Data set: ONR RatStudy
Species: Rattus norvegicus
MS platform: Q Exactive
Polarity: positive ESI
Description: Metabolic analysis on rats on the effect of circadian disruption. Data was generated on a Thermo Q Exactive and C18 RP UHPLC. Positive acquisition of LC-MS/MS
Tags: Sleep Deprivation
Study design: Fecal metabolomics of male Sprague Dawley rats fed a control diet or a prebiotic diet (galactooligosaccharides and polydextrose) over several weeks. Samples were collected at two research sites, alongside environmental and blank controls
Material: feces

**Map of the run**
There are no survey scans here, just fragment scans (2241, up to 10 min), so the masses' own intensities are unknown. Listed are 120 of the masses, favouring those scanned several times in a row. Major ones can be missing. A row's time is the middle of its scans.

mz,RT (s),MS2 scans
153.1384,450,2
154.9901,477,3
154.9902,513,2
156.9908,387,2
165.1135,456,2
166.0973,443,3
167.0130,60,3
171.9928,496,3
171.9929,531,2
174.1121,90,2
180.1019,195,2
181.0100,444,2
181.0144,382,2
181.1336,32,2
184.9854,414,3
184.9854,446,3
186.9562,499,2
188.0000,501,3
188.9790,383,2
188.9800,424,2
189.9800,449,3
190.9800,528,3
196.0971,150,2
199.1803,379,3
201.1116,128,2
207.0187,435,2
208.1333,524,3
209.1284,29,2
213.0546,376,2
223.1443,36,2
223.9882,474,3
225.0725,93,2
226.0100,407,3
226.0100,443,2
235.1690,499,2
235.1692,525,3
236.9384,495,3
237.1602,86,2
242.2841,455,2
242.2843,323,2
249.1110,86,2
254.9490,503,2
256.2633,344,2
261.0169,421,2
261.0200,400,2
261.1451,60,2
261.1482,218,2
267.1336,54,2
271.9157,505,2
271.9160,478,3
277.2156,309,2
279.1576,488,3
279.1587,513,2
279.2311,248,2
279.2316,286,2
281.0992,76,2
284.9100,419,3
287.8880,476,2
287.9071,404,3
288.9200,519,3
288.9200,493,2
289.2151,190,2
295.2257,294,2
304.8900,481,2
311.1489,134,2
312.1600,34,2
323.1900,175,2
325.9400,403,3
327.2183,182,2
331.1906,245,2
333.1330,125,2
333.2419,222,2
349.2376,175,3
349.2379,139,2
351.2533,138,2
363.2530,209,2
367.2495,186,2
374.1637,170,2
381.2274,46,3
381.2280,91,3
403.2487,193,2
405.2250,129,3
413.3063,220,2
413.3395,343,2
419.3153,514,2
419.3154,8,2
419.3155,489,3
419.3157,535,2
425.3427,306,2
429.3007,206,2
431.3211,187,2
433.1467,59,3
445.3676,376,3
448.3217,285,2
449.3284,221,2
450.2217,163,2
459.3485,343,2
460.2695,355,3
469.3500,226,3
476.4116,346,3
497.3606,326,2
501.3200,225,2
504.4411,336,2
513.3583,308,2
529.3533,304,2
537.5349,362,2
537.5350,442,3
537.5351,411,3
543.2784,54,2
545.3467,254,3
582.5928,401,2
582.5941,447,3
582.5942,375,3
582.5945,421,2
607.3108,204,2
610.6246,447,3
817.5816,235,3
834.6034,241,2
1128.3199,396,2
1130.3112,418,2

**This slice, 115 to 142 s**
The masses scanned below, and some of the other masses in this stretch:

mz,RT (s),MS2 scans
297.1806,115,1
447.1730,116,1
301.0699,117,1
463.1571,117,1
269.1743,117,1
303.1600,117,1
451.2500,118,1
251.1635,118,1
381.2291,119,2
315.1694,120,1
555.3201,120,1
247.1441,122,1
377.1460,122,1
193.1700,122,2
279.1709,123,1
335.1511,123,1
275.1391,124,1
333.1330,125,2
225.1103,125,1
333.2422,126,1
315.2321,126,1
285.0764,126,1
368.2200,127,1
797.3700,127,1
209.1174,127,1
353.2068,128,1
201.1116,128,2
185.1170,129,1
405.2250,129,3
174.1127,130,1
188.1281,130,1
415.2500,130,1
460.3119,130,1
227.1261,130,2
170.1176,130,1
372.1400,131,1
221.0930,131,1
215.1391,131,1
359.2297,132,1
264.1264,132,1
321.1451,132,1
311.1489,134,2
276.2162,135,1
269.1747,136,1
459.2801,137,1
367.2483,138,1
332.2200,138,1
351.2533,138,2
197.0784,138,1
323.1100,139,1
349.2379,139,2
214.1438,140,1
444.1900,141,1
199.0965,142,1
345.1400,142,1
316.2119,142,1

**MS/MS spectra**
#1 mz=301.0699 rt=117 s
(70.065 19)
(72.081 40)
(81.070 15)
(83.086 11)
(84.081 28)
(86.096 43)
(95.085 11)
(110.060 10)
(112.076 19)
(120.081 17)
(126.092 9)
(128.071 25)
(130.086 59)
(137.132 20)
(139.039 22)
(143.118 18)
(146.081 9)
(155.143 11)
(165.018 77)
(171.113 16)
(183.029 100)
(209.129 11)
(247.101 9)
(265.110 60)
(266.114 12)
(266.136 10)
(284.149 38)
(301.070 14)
Low-mass fragments fit 120.081 C8H10N+, 86.096 C5H12N+, 84.081 C5H10N+, 72.081 C4H10N+, 70.065 C4H8N+.

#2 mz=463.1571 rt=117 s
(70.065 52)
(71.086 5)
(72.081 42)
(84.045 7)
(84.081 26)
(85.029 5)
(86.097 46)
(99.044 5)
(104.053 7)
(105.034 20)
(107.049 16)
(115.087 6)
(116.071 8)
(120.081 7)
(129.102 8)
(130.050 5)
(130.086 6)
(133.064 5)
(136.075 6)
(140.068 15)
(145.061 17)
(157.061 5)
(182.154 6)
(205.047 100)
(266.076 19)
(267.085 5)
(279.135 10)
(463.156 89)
Low-mass fragments fit 116.071 C5H10NO2+, 86.097 C5H12N+, 84.081 C5H10N+, 72.081 C4H10N+, 70.065 C4H8N+. Candidate ion formulas, none certain: C19H23N6O8+, score 0.09.

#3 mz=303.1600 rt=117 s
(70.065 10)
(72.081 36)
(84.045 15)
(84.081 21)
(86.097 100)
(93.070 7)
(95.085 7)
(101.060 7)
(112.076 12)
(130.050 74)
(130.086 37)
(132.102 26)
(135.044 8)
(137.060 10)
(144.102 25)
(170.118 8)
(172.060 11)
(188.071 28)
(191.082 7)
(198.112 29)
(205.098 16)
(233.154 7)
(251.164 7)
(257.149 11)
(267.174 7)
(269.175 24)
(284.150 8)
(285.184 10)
Low-mass fragments fit 86.097 C5H12N+, 84.081 C5H10N+, 84.045 C4H6NO+, 72.081 C4H10N+, 70.065 C4H8N+.

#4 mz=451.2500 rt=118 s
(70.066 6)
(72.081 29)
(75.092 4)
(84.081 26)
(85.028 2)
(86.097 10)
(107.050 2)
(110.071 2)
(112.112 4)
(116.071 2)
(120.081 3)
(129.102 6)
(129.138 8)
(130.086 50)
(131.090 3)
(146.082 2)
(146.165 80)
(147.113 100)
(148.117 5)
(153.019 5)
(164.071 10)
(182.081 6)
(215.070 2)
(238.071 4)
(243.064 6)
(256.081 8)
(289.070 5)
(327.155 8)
Low-mass fragments fit 147.113 C6H15N2O2+, 146.165 C7H20N3+, 86.097 C5H12N+, 84.081 C5H10N+, 72.081 C4H10N+.

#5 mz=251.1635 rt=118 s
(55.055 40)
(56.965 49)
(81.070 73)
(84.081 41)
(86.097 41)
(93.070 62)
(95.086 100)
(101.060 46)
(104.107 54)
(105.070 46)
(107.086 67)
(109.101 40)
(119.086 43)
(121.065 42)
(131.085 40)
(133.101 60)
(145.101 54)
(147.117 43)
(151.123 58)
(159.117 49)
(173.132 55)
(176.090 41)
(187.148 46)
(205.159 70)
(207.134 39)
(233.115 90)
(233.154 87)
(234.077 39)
Losses from the precursor: H2O to 233.154, CH2O2 to 205.159, CH2O2 + H2O to 187.148. Low-mass fragments fit 133.101 C10H13+, 107.086 C8H11+, 95.086 C7H11+, 93.070 C7H9+, 81.070 C6H9+.

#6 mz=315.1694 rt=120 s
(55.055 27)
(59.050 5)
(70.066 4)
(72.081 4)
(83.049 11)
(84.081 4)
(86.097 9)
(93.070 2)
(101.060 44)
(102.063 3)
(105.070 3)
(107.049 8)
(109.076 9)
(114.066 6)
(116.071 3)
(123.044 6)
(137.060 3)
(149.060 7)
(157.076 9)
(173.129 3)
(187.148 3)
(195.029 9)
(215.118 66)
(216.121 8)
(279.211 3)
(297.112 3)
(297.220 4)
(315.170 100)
Ion formula probably C18H23N2O3+. (p = 0.70)

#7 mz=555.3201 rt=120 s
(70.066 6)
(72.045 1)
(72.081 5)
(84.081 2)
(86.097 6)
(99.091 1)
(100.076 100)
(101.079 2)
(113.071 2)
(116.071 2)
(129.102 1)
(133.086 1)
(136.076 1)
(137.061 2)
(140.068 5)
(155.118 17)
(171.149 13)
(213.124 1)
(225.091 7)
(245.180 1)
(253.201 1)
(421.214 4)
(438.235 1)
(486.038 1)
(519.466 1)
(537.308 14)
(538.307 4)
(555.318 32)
Losses from the precursor: H2O to 537.308. Ion formula probably C30H43N4O6+. A better scan would help confirm this. (p = 0.66)

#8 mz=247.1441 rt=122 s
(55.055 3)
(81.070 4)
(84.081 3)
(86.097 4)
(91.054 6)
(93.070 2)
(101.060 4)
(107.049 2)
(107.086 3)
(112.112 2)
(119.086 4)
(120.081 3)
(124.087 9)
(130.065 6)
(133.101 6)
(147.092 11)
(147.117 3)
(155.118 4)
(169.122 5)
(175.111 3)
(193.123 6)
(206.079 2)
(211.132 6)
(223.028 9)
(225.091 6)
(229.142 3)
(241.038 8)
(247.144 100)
Composition C14H19N2O2+; not identified further. A better scan would help confirm this. (p = 0.95)

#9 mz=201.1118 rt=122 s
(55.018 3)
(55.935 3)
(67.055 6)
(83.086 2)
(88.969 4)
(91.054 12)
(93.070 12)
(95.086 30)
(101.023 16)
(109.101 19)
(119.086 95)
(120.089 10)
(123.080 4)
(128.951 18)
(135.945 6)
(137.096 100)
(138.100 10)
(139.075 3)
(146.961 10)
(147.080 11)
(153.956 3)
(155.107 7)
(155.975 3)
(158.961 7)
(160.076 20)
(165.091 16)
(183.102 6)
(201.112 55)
Assigned ions: 165.091 C10H13O2+, 137.096 C9H13O+, 119.086 C9H11+, 109.101 C8H13+, 101.023 C4H5O3+, 95.086 C7H11+. Composition C10H17O4+; not identified further. (p = 1.00)

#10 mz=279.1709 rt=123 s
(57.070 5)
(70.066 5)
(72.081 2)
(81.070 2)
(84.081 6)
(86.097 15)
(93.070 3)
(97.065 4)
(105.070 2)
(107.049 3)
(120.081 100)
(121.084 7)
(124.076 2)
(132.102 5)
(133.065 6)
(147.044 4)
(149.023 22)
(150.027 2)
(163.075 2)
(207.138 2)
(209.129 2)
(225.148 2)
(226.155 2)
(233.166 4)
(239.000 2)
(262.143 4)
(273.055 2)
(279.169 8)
C15H23N2O3+; most likely C15H22N2O3 as [M+H]+. No structure assigned. (p = 0.88). Likely class: Carboxylic acids and derivatives.
Possible structures for C15H22N2O3 [M+H]+ (probability): H-Leu-Phe-OH, CC(C)CC(N)C(=O)NC(Cc1ccccc1)C(=O)O (0.12) | H-Phe-Leu-OH, CC(C)CC(NC(=O)C(N)Cc1ccccc1)C(=O)O (0.06) | H-Ile-Phe, CCC(C)C(N)C(=O)NC(Cc1ccccc1)C(=O)O (0.05) | Phenylalanylisoleucine, CCC(C)C(NC(=O)C(N)Cc1ccccc1)C(=O)O (0.03) | something else (0.74)

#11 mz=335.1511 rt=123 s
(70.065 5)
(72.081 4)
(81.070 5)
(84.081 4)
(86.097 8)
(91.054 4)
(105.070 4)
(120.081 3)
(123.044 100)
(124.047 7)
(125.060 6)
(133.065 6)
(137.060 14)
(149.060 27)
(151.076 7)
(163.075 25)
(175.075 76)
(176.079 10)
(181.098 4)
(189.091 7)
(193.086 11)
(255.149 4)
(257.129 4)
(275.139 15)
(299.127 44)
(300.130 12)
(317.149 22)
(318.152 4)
C18H23O6+; most likely C18H22O6 as [M+H]+. No structure assigned. (p = 0.93)

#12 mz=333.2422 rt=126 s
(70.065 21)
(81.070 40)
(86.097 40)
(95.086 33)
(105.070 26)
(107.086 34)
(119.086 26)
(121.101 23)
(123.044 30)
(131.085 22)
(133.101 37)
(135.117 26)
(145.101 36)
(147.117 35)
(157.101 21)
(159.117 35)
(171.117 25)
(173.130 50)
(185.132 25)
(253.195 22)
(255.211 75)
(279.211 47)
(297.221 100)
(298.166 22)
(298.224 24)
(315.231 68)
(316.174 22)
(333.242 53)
Losses from the precursor: H2O to 315.231, 2 H2O to 297.221, 3 H2O to 279.211. Low-mass fragments fit 159.117 C12H15+, 145.101 C11H13+, 133.101 C10H13+, 86.097 C5H12N+, 81.070 C6H9+.

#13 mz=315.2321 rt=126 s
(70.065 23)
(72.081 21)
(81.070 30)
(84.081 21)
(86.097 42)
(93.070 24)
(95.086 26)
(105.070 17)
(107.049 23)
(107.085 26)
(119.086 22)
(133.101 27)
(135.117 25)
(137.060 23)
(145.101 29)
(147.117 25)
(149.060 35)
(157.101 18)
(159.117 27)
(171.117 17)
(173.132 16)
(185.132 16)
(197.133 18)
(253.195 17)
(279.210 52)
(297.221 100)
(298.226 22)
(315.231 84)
Losses from the precursor: H2O to 297.221, 2 H2O to 279.210. Low-mass fragments fit 159.117 C12H15+, 145.101 C11H13+, 133.101 C10H13+, 86.097 C5H12N+, 81.070 C6H9+.

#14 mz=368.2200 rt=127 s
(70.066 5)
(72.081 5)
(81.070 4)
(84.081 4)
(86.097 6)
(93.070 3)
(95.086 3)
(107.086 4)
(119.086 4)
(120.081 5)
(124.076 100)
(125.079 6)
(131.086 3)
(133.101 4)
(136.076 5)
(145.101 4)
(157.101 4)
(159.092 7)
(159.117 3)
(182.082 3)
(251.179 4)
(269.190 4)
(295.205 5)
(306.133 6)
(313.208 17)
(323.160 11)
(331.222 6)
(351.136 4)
Low-mass fragments fit 159.092 C10H11N2+, 86.097 C5H12N+.

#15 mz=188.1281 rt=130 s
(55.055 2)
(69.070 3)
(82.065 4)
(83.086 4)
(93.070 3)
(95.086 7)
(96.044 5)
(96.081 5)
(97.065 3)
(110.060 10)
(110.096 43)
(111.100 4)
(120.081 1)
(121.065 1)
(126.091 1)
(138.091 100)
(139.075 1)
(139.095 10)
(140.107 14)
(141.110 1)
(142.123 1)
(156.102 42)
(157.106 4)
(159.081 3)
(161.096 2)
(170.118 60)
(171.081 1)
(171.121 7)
Assigned ions: 170.118 C9H16NO2+, 138.091 C8H12NO+, 110.096 C7H12N+. C9H18NO3+; most likely C9H17NO3 as [M+H]+. No structure assigned. (p = 0.99)

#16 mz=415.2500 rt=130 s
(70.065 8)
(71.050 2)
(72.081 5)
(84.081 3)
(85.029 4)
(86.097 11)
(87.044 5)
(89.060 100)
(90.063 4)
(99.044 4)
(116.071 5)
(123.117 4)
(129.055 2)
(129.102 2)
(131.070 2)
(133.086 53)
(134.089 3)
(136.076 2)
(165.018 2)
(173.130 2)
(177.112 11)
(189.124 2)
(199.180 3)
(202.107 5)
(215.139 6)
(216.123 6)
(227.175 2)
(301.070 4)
Low-mass fragments fit 89.060 C4H9O2+, 87.044 C4H7O2+, 86.097 C5H12N+, 72.081 C4H10N+, 70.065 C4H8N+.

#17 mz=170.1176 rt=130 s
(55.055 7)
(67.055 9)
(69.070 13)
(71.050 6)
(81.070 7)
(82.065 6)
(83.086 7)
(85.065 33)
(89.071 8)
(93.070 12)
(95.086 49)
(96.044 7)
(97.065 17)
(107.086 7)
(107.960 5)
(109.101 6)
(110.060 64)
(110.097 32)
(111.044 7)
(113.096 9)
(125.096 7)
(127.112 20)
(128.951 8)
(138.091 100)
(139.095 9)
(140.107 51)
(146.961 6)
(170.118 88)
Elutes with scan 15, and the two masses fit one molecule, C9H17NO3, as [M+H]+ there and [M+H-H2O]+ here. So this ion is probably C9H16NO2+.

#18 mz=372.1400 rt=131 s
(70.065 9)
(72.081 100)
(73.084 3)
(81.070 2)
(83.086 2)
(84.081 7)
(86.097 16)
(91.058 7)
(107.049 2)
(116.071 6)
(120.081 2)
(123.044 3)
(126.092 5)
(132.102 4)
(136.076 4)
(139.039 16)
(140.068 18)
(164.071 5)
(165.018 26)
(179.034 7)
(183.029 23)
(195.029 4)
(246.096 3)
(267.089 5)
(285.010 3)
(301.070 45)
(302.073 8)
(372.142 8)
Low-mass fragments fit 116.071 C5H10NO2+, 86.097 C5H12N+, 84.081 C5H10N+, 72.081 C4H10N+, 70.065 C4H8N+. Candidate ion formulas, none certain: C15H22N3O8+, score 0.19.

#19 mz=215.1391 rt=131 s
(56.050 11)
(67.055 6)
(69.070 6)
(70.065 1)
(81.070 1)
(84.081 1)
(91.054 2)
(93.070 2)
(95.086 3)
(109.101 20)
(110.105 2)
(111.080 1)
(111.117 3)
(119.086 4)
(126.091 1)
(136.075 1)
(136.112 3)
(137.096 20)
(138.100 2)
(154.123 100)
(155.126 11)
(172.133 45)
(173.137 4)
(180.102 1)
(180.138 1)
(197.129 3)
Losses from the precursor: HNCO to 172.133. Assigned ions: 172.133 C9H18NO2+, 154.123 C9H16NO+, 137.096 C9H13O+. Likely Dethiobiotin, CC1NC(=O)NC1CCCCCC(=O)O (C10H18N2O3, [M+H]+). (p = 0.78).
Possible structures for C10H18N2O3 [M+H]+ (probability): Dethiobiotin, CC1NC(=O)NC1CCCCCC(=O)O (0.78) | something else (0.22)

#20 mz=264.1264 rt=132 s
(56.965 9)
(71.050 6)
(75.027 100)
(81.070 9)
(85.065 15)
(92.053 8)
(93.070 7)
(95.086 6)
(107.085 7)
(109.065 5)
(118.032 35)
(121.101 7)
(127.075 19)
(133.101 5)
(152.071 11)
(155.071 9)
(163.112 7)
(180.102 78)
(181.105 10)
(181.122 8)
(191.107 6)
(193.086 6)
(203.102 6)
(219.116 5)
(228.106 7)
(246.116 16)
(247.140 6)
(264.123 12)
Losses from the precursor: H2O to 246.116. Peaks explained: 180.102 C10H14NO2+, 118.032 C4H8NOS+, 75.027 C3H7S+. C11H22NO4S+; most likely C11H21NO4S as [M+H]+. No structure assigned. (p = 0.85)

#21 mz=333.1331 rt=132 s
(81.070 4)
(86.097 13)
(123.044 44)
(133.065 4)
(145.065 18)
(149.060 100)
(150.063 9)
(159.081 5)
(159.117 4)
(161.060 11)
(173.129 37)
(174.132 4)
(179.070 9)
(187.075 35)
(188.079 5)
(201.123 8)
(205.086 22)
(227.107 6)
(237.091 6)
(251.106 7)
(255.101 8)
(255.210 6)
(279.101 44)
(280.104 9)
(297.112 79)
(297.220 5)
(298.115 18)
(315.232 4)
Losses from the precursor: 2 H2O to 297.112, 3 H2O to 279.101, C6H10O4 to 187.075. Low-mass fragments fit 86.097 C5H12N+.

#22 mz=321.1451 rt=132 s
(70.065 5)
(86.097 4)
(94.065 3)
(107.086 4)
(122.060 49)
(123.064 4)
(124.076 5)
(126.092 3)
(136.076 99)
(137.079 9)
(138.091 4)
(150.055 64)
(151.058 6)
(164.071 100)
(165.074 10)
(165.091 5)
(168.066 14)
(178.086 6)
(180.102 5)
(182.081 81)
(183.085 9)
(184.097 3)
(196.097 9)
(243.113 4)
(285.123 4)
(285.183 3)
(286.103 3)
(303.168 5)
Ion formula probably C16H21N2O5+. This spectrum alone may not be enough to confirm it. (p = 0.65)

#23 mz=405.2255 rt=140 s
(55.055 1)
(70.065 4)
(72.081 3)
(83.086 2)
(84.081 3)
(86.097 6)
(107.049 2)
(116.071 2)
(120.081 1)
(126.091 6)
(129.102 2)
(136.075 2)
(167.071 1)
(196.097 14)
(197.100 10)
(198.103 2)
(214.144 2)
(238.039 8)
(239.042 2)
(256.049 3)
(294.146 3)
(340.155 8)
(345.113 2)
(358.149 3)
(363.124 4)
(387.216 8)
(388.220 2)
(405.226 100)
Losses from the precursor: H2O to 387.216. Low-mass fragments fit 86.097 C5H12N+, 84.081 C5H10N+, 83.086 C6H11+, 72.081 C4H10N+, 70.065 C4H8N+.

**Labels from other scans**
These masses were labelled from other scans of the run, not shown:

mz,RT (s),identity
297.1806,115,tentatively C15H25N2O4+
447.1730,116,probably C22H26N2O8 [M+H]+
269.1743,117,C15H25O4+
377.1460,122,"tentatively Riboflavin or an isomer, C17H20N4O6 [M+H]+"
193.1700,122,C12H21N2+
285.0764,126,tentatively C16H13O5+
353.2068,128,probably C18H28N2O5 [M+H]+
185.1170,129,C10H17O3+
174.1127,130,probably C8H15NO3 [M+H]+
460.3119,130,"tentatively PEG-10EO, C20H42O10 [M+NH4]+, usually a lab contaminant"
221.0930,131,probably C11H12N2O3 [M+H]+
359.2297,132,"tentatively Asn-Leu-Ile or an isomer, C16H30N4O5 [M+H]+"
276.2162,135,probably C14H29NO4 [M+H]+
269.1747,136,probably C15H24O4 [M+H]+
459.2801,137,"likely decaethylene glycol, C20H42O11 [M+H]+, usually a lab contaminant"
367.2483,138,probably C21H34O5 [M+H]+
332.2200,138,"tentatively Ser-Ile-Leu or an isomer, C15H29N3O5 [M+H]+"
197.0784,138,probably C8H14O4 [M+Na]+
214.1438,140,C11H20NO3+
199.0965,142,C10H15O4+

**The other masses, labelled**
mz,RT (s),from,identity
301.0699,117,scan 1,unknown
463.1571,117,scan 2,unknown
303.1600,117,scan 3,unknown
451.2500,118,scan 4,unknown
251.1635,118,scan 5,unknown
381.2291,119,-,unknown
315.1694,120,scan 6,tentatively C18H23N2O3+
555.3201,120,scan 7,tentatively C30H43N4O6+
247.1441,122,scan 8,probably C14H19N2O2+
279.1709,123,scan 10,probably C15H22N2O3 [M+H]+
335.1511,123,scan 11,probably C18H22O6 [M+H]+
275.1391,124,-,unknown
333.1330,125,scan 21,unknown
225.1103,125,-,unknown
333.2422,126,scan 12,unknown
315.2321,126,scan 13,unknown
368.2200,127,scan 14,unknown
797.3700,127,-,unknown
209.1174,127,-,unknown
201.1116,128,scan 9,C10H17O4+
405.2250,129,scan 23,unknown
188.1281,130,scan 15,probably C9H17NO3 [M+H]+
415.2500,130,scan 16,unknown
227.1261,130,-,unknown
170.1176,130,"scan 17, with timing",probably [M+H-H2O]+ of the molecule that gives 188.1281 (C9H17NO3)
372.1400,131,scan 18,unknown
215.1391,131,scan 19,"likely Dethiobiotin, C10H18N2O3 [M+H]+"
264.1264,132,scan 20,probably C11H21NO4S [M+H]+
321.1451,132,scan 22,tentatively C16H21N2O5+
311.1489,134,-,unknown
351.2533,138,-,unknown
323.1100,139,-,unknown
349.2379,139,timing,probably [M+H-H2O]+ of the molecule that gives 367.2483 (C21H34O5)
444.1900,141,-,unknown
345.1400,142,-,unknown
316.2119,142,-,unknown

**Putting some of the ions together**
- At 130 s, 2 masses probably come from one molecule, C9H17NO3: 188.1281 [M+H]+ and 170.1176 [M+H-H2O]+.
- At 138 s, 2 masses probably come from one molecule, C21H34O5: 367.2483 [M+H]+ and 349.2379 [M+H-H2O]+.